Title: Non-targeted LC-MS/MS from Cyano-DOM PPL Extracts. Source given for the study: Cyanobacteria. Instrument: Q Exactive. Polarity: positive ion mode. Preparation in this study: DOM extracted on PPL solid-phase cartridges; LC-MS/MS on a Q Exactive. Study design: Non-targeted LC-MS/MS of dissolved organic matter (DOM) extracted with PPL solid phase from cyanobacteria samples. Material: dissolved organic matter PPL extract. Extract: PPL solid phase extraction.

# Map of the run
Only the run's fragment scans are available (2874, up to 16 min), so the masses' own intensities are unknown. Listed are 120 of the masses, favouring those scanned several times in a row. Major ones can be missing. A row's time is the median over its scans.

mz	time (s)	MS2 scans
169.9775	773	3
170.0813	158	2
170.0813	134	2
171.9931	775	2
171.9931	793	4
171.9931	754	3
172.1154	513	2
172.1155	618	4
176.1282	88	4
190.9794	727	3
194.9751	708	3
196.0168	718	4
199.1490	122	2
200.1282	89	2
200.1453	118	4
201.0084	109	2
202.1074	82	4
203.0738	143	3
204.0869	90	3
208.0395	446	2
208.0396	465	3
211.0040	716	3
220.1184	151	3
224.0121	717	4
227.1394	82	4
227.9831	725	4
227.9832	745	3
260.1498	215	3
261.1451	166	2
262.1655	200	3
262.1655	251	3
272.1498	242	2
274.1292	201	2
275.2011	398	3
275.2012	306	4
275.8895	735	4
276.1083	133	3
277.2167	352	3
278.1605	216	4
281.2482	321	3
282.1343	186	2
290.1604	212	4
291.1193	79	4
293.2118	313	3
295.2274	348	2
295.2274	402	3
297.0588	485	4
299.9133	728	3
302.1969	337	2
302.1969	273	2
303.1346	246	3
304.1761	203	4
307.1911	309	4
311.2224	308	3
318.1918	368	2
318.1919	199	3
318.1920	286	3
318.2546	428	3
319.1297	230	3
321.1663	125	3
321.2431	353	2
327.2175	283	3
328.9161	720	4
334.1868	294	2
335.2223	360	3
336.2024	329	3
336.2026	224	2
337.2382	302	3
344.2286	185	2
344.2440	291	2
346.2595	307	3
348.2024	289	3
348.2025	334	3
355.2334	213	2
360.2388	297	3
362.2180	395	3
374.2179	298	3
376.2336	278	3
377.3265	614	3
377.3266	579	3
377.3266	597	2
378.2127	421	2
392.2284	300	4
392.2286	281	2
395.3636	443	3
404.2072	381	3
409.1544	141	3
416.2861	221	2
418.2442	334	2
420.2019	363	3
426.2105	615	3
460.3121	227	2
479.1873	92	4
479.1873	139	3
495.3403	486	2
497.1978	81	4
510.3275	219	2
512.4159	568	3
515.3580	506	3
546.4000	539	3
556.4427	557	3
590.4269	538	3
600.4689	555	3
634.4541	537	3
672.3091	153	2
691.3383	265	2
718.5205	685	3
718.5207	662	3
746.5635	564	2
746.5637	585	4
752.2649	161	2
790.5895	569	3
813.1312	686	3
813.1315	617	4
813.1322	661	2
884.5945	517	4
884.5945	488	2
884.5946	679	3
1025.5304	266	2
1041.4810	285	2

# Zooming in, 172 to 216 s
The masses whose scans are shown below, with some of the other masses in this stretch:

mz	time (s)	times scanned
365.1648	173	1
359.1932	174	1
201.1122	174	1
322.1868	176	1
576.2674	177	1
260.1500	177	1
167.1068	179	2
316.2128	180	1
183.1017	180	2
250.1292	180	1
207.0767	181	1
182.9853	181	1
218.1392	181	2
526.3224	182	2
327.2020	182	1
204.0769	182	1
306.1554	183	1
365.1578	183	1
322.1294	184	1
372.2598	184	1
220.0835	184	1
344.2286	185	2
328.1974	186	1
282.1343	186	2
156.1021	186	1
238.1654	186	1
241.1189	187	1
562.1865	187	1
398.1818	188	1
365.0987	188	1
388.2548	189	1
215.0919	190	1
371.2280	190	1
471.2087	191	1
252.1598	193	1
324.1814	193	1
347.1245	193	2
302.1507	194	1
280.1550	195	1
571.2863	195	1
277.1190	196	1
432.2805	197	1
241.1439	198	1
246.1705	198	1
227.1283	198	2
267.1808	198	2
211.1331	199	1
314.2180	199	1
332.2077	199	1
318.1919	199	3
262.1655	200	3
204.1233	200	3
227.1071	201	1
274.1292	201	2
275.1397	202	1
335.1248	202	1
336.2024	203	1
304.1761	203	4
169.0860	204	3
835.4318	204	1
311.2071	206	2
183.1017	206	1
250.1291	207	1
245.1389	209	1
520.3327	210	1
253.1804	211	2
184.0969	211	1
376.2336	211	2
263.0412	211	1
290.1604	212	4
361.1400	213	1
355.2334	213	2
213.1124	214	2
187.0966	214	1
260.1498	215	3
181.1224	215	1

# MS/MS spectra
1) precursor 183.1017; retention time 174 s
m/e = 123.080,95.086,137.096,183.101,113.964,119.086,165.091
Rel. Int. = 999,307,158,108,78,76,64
Composition C10H15O3+; not identified further. (p = 1.00).
Annotated peaks:
95.086 C7H11+ (C3H4O3 lost)
119.086 C9H11+ (CH2O2 + H2O lost)
123.080 C8H11O+ (C2H4O2 lost)
137.096 C9H13O+ (CH2O2 lost)
165.091 C10H13O2+ (H2O lost)
183.101 precursor

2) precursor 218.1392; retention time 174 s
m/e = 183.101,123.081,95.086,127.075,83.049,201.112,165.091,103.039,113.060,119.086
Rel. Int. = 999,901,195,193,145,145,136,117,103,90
Composition C10H20NO4+; not identified further. (p = 1.00).
Annotated peaks:
83.049 C5H7O+ (C5H13NO3 lost)
95.086 C7H11+ (C3H9NO4 lost)
103.039 C4H7O3+ (C6H13NO lost)
113.060 C6H9O2+ (C4H11NO2 lost)
119.086 C9H11+
123.081 C8H11O+
127.075 C7H11O2+ (C3H9NO2 lost)
165.091 C10H13O2+ (2 H2O + NH3 lost)
183.101 C10H15O3+ (H2O + NH3 lost)
201.112 C10H17O4+ (NH3 lost)

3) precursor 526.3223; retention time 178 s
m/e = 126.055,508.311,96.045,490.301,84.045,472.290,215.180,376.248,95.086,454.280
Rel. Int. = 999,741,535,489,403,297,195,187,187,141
Tentative composition C24H48NO11+. (p = 0.65).
Annotated peaks:
84.045 C4H6NO+
95.086 C7H11+
96.045 C5H6NO+
126.055 C6H8NO2+
215.180 C16H23+
376.248 C22H34NO4+
454.280 C24H40NO7+
472.290 C24H42NO8+ (3 H2O lost)
490.301 C24H44NO9+ (2 H2O lost)
508.311 C24H46NO10+ (H2O lost)

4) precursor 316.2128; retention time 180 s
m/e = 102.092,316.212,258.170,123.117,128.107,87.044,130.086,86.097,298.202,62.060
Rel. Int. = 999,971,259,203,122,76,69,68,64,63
Likely formula C16H29NO5 ([M+H]+, ion C16H30NO5+). (p = 0.83).
Annotated peaks:
62.060 C2H8NO+
86.097 C5H12N+
87.044 C4H7O2+
102.092 C5H12NO+
123.117 C9H15+ (C7H15NO5 lost)
128.107 C7H14NO+ (C9H16O4 lost)
130.086 C6H12NO2+ (C10H18O3 lost)
258.170 C13H24NO4+ (C3H6O lost)
298.202 C16H28NO4+ (H2O lost)
316.212 precursor
Structure candidates for C16H29NO5 [M+H]+, most likely first:
0.38 COC(=O)CCC(=O)OCCN1C(C)(C)CC(O)CC1(C)C
0.62 not listed

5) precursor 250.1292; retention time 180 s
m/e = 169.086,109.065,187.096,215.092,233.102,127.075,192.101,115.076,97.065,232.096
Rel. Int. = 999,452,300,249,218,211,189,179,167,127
Likely formula C10H16O6 ([M+NH4]+, ion C10H20NO6+). (p = 0.95).
Annotated peaks:
97.065 C6H9O+ (C4H11NO5 lost)
109.065 C7H9O+
115.076 C6H11O2+ (C4H9NO4 lost)
127.075 C7H11O2+ (C3H9NO4 lost)
169.086 C9H13O3+
187.096 C9H15O4+ (CH5NO2 lost)
215.092 C10H15O5+ (H2O + NH3 lost)
233.102 C10H17O6+ (NH3 lost)

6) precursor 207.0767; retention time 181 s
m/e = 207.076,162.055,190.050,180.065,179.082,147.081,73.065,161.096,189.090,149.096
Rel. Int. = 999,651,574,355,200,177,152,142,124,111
Composition C10H11N2O3+; not identified further. (p = 0.99).
Annotated peaks:
162.055 C9H8NO2+ (CH3NO lost)
179.082 C9H11N2O2+ (CO lost)
180.065 C9H10NO3+ (HCN lost)
190.050 C10H8NO3+ (NH3 lost)
207.076 precursor

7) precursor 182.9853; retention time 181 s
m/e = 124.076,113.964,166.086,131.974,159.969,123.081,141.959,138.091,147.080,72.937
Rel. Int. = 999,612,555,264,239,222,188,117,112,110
Probably not a sample metabolite as such: iron adduct ion, FeC5H7N2O2+. A better scan would help confirm this. (p = 0.92)

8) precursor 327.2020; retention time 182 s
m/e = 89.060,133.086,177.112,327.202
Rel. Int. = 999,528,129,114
Composition C14H31O8+; not identified further. (p = 1.00). Likely class: Organooxygen compounds.
Annotated peaks:
89.060 C4H9O2+
133.086 C6H13O3+ (C8H18O5 lost)
177.112 C8H17O4+ (C6H14O4 lost)
327.202 precursor

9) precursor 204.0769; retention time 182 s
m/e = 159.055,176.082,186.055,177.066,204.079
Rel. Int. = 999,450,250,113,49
Likely formula C10H9N3O2 ([M+H]+, ion C10H10N3O2+). (p = 0.74).
Annotated peaks:
159.055 C9H7N2O+ (CH3NO lost)
176.082 C9H10N3O+ (CO lost)
177.066 C9H9N2O2+ (HCN lost)

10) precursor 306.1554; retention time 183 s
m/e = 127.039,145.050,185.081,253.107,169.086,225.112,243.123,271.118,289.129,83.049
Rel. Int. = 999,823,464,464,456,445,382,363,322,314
Likely formula C13H20O7 ([M+NH4]+, ion C13H24NO7+). (p = 0.94).
Annotated peaks:
83.049 C5H7O+
127.039 C6H7O3+ (C7H17NO4 lost)
145.050 C6H9O4+ (C7H15NO3 lost)
169.086 C9H13O3+ (C4H11NO4 lost)
185.081 C9H13O4+ (C4H11NO3 lost)
225.112 C12H17O4+
243.123 C12H19O5+ (CH5NO2 lost)
253.107 C13H17O5+ (2 H2O + NH3 lost)
271.118 C13H19O6+ (H2O + NH3 lost)
289.129 C13H21O7+ (NH3 lost)

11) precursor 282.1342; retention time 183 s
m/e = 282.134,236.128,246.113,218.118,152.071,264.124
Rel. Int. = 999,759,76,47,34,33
Tentative composition C14H20NO5+. (p = 0.60).
Annotated peaks:
152.071 C8H10NO2+ (C6H10O3 lost)
218.118 C13H16NO2+ (CH2O2 + H2O lost)
236.128 C13H18NO3+ (CH2O2 lost)
246.113 C14H16NO3+ (2 H2O lost)
264.124 C14H18NO4+ (H2O lost)
282.134 precursor

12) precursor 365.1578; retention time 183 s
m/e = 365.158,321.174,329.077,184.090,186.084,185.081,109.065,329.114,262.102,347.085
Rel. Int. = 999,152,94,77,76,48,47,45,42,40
Tentative composition C15H21N6O5+. This spectrum alone may not be enough to confirm it. (p = 0.56).
Annotated peaks:
109.065 C7H9O+
185.081 C9H13O4+ (C6H8N6O lost)
262.102 C7H14N6O5+•
365.158 precursor

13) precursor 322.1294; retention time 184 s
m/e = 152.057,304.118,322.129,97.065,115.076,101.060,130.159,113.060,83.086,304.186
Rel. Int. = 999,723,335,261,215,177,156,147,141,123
Tentative composition C16H20NO6+. (p = 0.83).
Annotated peaks:
83.086 C6H11+
97.065 C6H9O+
101.060 C5H9O2+
113.060 C6H9O2+
115.076 C6H11O2+
304.118 C16H18NO5+ (H2O lost)
322.129 precursor

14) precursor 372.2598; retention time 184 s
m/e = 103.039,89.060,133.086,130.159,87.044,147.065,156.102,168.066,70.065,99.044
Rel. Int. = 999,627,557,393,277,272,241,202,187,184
Tentative composition C16H38NO8+. A better scan would help confirm this. (p = 0.81).
Annotated peaks:
87.044 C4H7O2+
89.060 C4H9O2+
99.044 C5H7O2+
103.039 C4H7O3+
133.086 C6H13O3+
147.065 C6H11O4+
156.102 C8H14NO2+
168.066 C8H10NO3+

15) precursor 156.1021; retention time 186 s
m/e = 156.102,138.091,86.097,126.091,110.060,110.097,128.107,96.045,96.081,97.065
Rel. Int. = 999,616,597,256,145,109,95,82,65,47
Composition C8H14NO2+; not identified further. (p = 1.00).
Annotated peaks:
86.097 C5H12N+ (C3H2O2 lost)
96.045 C5H6NO+ (C3H8O lost)
96.081 C6H10N+ (C2H4O2 lost)
97.065 C6H9O+ (C2H5NO lost)
110.060 C6H8NO+ (C2H6O lost)
110.097 C7H12N+ (CH2O2 lost)
126.091 C7H12NO+ (CH2O lost)
128.107 C7H14NO+ (CO lost)
138.091 C8H12NO+ (H2O lost)
156.102 precursor

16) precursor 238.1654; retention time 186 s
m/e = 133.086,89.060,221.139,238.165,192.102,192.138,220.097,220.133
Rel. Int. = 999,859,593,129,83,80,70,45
Composition C10H24NO5+; not identified further. (p = 1.00). Likely class: Organooxygen compounds.
Annotated peaks:
89.060 C4H9O2+ (C6H15NO3 lost)
133.086 C6H13O3+ (C4H11NO2 lost)
221.139 C10H21O5+ (NH3 lost)
238.165 precursor

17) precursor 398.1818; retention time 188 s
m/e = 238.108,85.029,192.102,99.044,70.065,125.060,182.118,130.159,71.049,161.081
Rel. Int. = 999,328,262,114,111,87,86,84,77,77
Tentative composition C19H28NO8+. (p = 0.51).
Annotated peaks:
70.065 C4H8N+
71.049 C4H7O+
85.029 C4H5O2+
99.044 C5H7O2+
125.060 C7H9O2+
130.159 C8H20N+
161.081 C7H13O4+
182.118 C10H16NO2+
192.102 C11H14NO2+
238.108 C12H16NO4+ (C7H12O4 lost)

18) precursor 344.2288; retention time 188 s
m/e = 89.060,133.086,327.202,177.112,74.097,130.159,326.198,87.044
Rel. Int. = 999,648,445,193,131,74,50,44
Best structure, with high confidence: heptaethylene glycol, OCCOCCOCCOCCOCCOCCOCCO (C14H30O8, [M+NH4]+). (p = 0.94).
Annotated peaks:
87.044 C4H7O2+
89.060 C4H9O2+ (*CCOCCO)
133.086 C6H13O3+ (*CCOCCOCCO)
177.112 C8H17O4+ (*CCOCCOCCOCCO)
327.202 C14H31O8+ (NH3 lost)
Structure candidates for C14H30O8 [M+NH4]+, most likely first:
0.94 heptaethylene glycol, OCCOCCOCCOCCOCCOCCOCCO
0.06 not listed

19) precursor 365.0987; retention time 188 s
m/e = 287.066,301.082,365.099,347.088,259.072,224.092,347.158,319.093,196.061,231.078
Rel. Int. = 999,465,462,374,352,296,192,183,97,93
Likely formula C16H16N2O8 ([M+H]+, ion C16H17N2O8+). (p = 0.79).
Annotated peaks:
196.061 C9H10NO4+ (C7H7NO4 lost)
224.092 C11H14NO4+ (C5H3NO4 lost)
259.072 C13H11N2O4+ (C3H6O4 lost)
287.066 C14H11N2O5+ (C2H6O3 lost)
301.082 C15H13N2O5+ (CH2O2 + H2O lost)
319.093 C15H15N2O6+ (CH2O2 lost)
347.088 C16H15N2O7+ (H2O lost)
365.099 precursor

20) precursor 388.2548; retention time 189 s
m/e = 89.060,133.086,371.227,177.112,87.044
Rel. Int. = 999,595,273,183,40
Best structure, with high confidence: Octaethylene glycol, OCCOCCOCCOCCOCCOCCOCCOCCO (C16H34O9, [M+NH4]+). (p = 0.91).
Annotated peaks:
87.044 C4H7O2+
89.060 C4H9O2+ (*CCOCCO)
133.086 C6H13O3+ (*CCOCCOCCO)
177.112 C8H17O4+ (*CCOCCOCCOCCO)
371.227 C16H35O9+ (NH3 lost)
Structure candidates for C16H34O9 [M+NH4]+, most likely first:
0.91 Octaethylene glycol, OCCOCCOCCOCCOCCOCCOCCOCCO
0.09 not listed

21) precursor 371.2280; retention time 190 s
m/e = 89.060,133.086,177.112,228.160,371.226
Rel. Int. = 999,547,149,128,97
Elutes with scan 20, and the two masses fit one molecule, C16H34O9, as [M+NH4]+ there and [M+H]+ here. Best structure, with high confidence: Octaethylene glycol, OCCOCCOCCOCCOCCOCCOCCOCCO (C16H34O9, [M+H]+). (p = 0.92).
Annotated peaks:
89.060 C4H9O2+ (*CCOCCO)
133.086 C6H13O3+ (*CCOCCOCCO)
177.112 C8H17O4+ (*CCOCCOCCOCCO)
371.226 precursor
Structure candidates for C16H34O9 [M+H]+, most likely first:
0.92 Octaethylene glycol, OCCOCCOCCOCCOCCOCCOCCOCCO
0.08 not listed

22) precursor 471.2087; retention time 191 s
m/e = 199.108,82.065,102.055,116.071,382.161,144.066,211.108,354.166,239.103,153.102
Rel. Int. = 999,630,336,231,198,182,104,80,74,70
Formula candidates: C20H31N4O9+, score 0.13. By mass alone: 153.102 C8H13N2O+, 144.066 C6H10NO3+, 116.071 C5H10NO2+, 102.055 C4H8NO2+, 82.065 C5H8N+.

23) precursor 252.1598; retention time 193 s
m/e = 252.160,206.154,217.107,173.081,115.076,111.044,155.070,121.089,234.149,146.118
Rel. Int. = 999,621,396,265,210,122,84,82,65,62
Likely formula C14H21NO3 ([M+H]+, ion C14H22NO3+). (p = 0.94).
Annotated peaks:
111.044 C6H7O2+ (C8H15NO lost)
115.076 C6H11O2+ (C8H11NO lost)
121.089 C8H11N+•
146.118 C7H16NO2+ (C7H6O lost)
155.070 C8H11O3+ (C6H11N lost)
206.154 C13H20NO+ (CH2O2 lost)
234.149 C14H20NO2+ (H2O lost)
252.160 precursor

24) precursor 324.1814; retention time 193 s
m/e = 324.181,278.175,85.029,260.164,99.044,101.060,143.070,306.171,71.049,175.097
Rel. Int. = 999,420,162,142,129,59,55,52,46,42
Likely formula C17H25NO5 ([M+H]+, ion C17H26NO5+). (p = 0.84).
Annotated peaks:
71.049 C4H7O+
85.029 C4H5O2+
99.044 C5H7O2+
101.060 C5H9O2+
143.070 C7H11O3+ (C10H15NO2 lost)
175.097 C8H15O4+ (C9H11NO lost)
260.164 C16H22NO2+ (CH2O2 + H2O lost)
278.175 C16H24NO3+ (CH2O2 lost)
306.171 C17H24NO4+ (H2O lost)
324.181 precursor

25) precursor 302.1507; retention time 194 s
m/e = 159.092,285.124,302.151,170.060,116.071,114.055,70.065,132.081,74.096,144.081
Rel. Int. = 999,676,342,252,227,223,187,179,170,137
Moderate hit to trp-pro, NC(Cc1c[nH]c2ccccc12)C(=O)N1CCCC1C(=O)O; C16H19N3O3 as [M+H]+. The formula is firmer than the structure.
Annotated peaks:
132.081 C9H10N+ (C7H10N2O3 lost)
144.081 C10H10N+ (C6H10N2O3 lost)
159.092 C10H11N2+ (C6H9NO3 lost)
170.060 C11H8NO+ (C5H12N2O2 lost)
285.124 C16H17N2O3+ (NH3 lost)
302.151 precursor

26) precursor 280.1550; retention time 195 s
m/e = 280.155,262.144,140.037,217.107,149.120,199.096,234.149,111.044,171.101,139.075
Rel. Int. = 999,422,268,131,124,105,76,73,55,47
Composition C15H22NO4+; not identified further. (p = 0.92).
Annotated peaks:
111.044 C6H7O2+ (C9H15NO2 lost)
139.075 C8H11O2+ (C7H11NO2 lost)
149.120 C10H15N+•
171.101 C9H15O3+ (C6H7NO lost)
199.096 C10H15O4+ (C5H7N lost)
234.149 C14H20NO2+ (CH2O2 lost)
262.144 C15H20NO3+ (H2O lost)
280.155 precursor

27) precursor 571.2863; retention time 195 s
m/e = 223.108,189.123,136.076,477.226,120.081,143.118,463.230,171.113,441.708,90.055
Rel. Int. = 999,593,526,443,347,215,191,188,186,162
Formula candidates: C27H43N2O11+, score 0.57. Under C27H43N2O11+: fragment formulas: 463.230 C20H35N2O10+, 223.108 C11H15N2O3+, 189.123 C8H17N2O3+, 171.113 C8H15N2O2+, 143.118 C7H15N2O+, 136.076 C8H10NO+, 120.081 C8H10N+, 90.055 C3H8NO2+.

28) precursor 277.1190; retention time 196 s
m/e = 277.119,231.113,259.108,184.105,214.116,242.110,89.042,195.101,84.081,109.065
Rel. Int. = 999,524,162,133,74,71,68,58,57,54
Likely formula C14H16N2O4 ([M+H]+, ion C14H17N2O4+). (p = 0.81).
Annotated peaks:
84.081 C5H10N+ (C9H7NO4 lost)
109.065 C7H9O+ (C7H8N2O3 lost)
195.101 C11H15O3+ (C3H2N2O lost)
231.113 C13H15N2O2+ (CH2O2 lost)
259.108 C14H15N2O3+ (H2O lost)
277.119 precursor

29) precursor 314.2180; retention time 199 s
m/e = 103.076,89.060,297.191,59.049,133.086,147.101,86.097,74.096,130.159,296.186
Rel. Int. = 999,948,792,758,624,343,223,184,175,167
Composition C13H32NO7+; not identified further. (p = 1.00). Likely class: Organooxygen compounds.
Annotated peaks:
59.049 C3H7O+
89.060 C4H9O2+
103.076 C5H11O2+
133.086 C6H13O3+
147.101 C7H15O3+
297.191 C13H29O7+ (NH3 lost)

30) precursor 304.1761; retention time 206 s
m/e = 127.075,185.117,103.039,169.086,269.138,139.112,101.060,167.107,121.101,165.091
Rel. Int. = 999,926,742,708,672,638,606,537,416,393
Composition C14H26NO6+; not identified further. (p = 1.00).
Annotated peaks:
101.060 C5H9O2+
103.039 C4H7O3+
121.101 C9H13+ (C5H13NO6 lost)
127.075 C7H11O2+ (C7H15NO4 lost)
139.112 C9H15O+ (C5H11NO5 lost)
165.091 C10H13O2+
167.107 C10H15O2+ (C4H11NO4 lost)
169.086 C9H13O3+ (C5H13NO3 lost)
185.117 C10H17O3+ (C4H9NO3 lost)
269.138 C14H21O5+ (H2O + NH3 lost)

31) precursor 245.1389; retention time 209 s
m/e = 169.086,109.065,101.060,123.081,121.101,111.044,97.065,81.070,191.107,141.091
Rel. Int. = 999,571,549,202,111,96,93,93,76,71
Composition C12H21O5+; not identified further. (p = 0.98).
Annotated peaks:
81.070 C6H9+ (C6H12O5 lost)
97.065 C6H9O+ (C6H12O4 lost)
101.060 C5H9O2+ (C7H12O3 lost)
109.065 C7H9O+ (C5H12O4 lost)
111.044 C6H7O2+ (C6H14O3 lost)
121.101 C9H13+ (C3H8O5 lost)
123.081 C8H11O+ (C4H10O4 lost)
141.091 C8H13O2+ (C4H8O3 lost)
169.086 C9H13O3+ (C3H8O2 lost)
191.107 C12H15O2+ (3 H2O lost)

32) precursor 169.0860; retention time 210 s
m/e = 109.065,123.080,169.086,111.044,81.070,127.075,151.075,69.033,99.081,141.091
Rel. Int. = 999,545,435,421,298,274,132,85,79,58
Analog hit: 3-hydroxy-4,6-nonadienoic acid | CCC=CC=CC(O)CC(=O)O | [M+H-H2O]+ | delta +15.9949 | +O. Ion formula C9H13O3+. The link is tentative.
Annotated peaks:
69.033 C4H5O+ (C5H8O2 lost)
81.070 C6H9+ (C3H4O3 lost)
109.065 C7H9O+ (C2H4O2 lost)
111.044 C6H7O2+ (C3H6O lost)
123.080 C8H11O+ (CH2O2 lost)
127.075 C7H11O2+ (C2H2O lost)
151.075 C9H11O2+ (H2O lost)
169.086 precursor

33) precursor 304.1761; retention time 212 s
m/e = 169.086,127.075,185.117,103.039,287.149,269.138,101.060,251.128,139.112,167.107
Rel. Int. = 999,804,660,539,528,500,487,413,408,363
Composition C14H26NO6+; not identified further. (p = 1.00).
Annotated peaks:
101.060 C5H9O2+
103.039 C4H7O3+
127.075 C7H11O2+ (C7H15NO4 lost)
139.112 C9H15O+ (C5H11NO5 lost)
167.107 C10H15O2+ (C4H11NO4 lost)
169.086 C9H13O3+ (C5H13NO3 lost)
185.117 C10H17O3+ (C4H9NO3 lost)
251.128 C14H19O4+ (2 H2O + NH3 lost)
269.138 C14H21O5+ (H2O + NH3 lost)
287.149 C14H23O6+ (NH3 lost)

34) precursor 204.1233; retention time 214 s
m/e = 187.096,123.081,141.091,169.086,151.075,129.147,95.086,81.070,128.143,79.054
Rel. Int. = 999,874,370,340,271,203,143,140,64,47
Composition C9H18NO4+; not identified further. (p = 1.00).
Annotated peaks:
79.054 C6H7+
81.070 C6H9+ (C3H9NO4 lost)
95.086 C7H11+ (C2H7NO4 lost)
123.081 C8H11O+
141.091 C8H13O2+ (CH5NO2 lost)
151.075 C9H11O2+ (2 H2O + NH3 lost)
169.086 C9H13O3+ (H2O + NH3 lost)
187.096 C9H15O4+ (NH3 lost)

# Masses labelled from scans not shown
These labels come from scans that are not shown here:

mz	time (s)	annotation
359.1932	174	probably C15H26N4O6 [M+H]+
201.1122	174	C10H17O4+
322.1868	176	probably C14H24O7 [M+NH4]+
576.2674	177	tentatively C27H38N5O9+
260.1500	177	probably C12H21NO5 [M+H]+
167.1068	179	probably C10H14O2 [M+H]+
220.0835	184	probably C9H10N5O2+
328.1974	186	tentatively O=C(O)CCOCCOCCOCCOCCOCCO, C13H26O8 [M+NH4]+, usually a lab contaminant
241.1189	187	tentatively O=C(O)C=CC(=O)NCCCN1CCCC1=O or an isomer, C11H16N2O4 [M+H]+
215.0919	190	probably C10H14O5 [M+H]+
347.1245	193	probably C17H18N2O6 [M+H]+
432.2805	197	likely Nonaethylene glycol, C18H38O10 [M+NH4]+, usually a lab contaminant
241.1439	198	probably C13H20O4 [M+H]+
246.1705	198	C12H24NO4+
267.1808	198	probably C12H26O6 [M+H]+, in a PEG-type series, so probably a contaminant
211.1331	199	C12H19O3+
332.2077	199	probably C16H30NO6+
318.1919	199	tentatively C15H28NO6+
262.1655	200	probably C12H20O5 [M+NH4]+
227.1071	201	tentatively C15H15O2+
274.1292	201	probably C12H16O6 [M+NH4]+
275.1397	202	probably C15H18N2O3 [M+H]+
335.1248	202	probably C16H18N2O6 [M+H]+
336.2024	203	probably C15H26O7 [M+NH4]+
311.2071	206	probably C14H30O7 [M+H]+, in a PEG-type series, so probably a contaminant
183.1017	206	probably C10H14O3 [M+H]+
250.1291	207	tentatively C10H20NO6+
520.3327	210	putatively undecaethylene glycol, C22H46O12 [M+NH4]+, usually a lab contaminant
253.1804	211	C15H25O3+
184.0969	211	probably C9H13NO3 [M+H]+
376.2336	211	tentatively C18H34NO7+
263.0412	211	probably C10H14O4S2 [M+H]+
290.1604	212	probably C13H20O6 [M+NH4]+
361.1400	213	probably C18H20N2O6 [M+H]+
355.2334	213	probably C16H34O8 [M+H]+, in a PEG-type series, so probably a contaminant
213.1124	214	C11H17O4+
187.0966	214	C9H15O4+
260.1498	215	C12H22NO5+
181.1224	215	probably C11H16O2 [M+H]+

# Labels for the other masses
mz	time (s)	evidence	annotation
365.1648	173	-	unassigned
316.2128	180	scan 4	probably C16H29NO5 [M+H]+
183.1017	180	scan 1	C10H15O3+
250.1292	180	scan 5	probably C10H16O6 [M+NH4]+
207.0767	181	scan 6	C10H11N2O3+
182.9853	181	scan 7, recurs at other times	probably an iron adduct ion (perhaps background, or a peak's tail)
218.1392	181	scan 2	C10H20NO4+
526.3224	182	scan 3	tentatively C24H48NO11+
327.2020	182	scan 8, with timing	probably [M+H]+ of the molecule that gives 344.2286 (heptaethylene glycol), usually a lab contaminant
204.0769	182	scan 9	probably C10H9N3O2 [M+H]+
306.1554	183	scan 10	probably C13H20O7 [M+NH4]+
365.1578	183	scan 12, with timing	tentatively C15H21N6O5+, though it may just be [M+K]+ of the molecule that gives 344.2286 (heptaethylene glycol), usually a lab contaminant
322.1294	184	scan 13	tentatively C16H20NO6+
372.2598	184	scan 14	tentatively C16H38NO8+
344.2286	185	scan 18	heptaethylene glycol, C14H30O8 [M+NH4]+, usually a lab contaminant
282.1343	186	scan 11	tentatively C14H20NO5+
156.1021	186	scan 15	C8H14NO2+
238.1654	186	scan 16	C10H24NO5+
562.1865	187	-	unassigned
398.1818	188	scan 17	tentatively C19H28NO8+
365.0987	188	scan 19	probably C16H16N2O8 [M+H]+
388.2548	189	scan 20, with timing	probably [M+NH4]+ of the molecule that gives 371.2280 (Octaethylene glycol), usually a lab contaminant
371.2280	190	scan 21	Octaethylene glycol, C16H34O9 [M+H]+, usually a lab contaminant
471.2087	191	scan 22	unassigned
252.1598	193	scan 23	probably C14H21NO3 [M+H]+
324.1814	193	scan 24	probably C17H25NO5 [M+H]+
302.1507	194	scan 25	tentatively trp-pro or an isomer, C16H19N3O3 [M+H]+
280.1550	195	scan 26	C15H22NO4+
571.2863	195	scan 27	unassigned
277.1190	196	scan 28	probably C14H16N2O4 [M+H]+
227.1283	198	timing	probably [M+H-H2O]+ of the molecule that gives 262.1655 (C12H20O5)
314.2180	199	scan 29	C13H32NO7+
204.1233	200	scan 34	C9H18NO4+
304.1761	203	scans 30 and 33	C14H26NO6+
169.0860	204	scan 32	C9H13O3+
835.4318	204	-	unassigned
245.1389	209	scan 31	C12H21O5+

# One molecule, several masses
- At 185 s, 2 masses probably come from one molecule, heptaethylene glycol (C14H30O8), usually a lab contaminant: 344.2286 [M+NH4]+ and 327.2020 [M+H]+.
- At 190 s, 2 masses probably come from one molecule, Octaethylene glycol (C16H34O9), usually a lab contaminant: 371.2280 [M+H]+ and 388.2548 [M+NH4]+.
- At 200 s, 2 masses probably come from one molecule, C12H20O5: 262.1655 [M+NH4]+ and 227.1283 [M+H-H2O]+.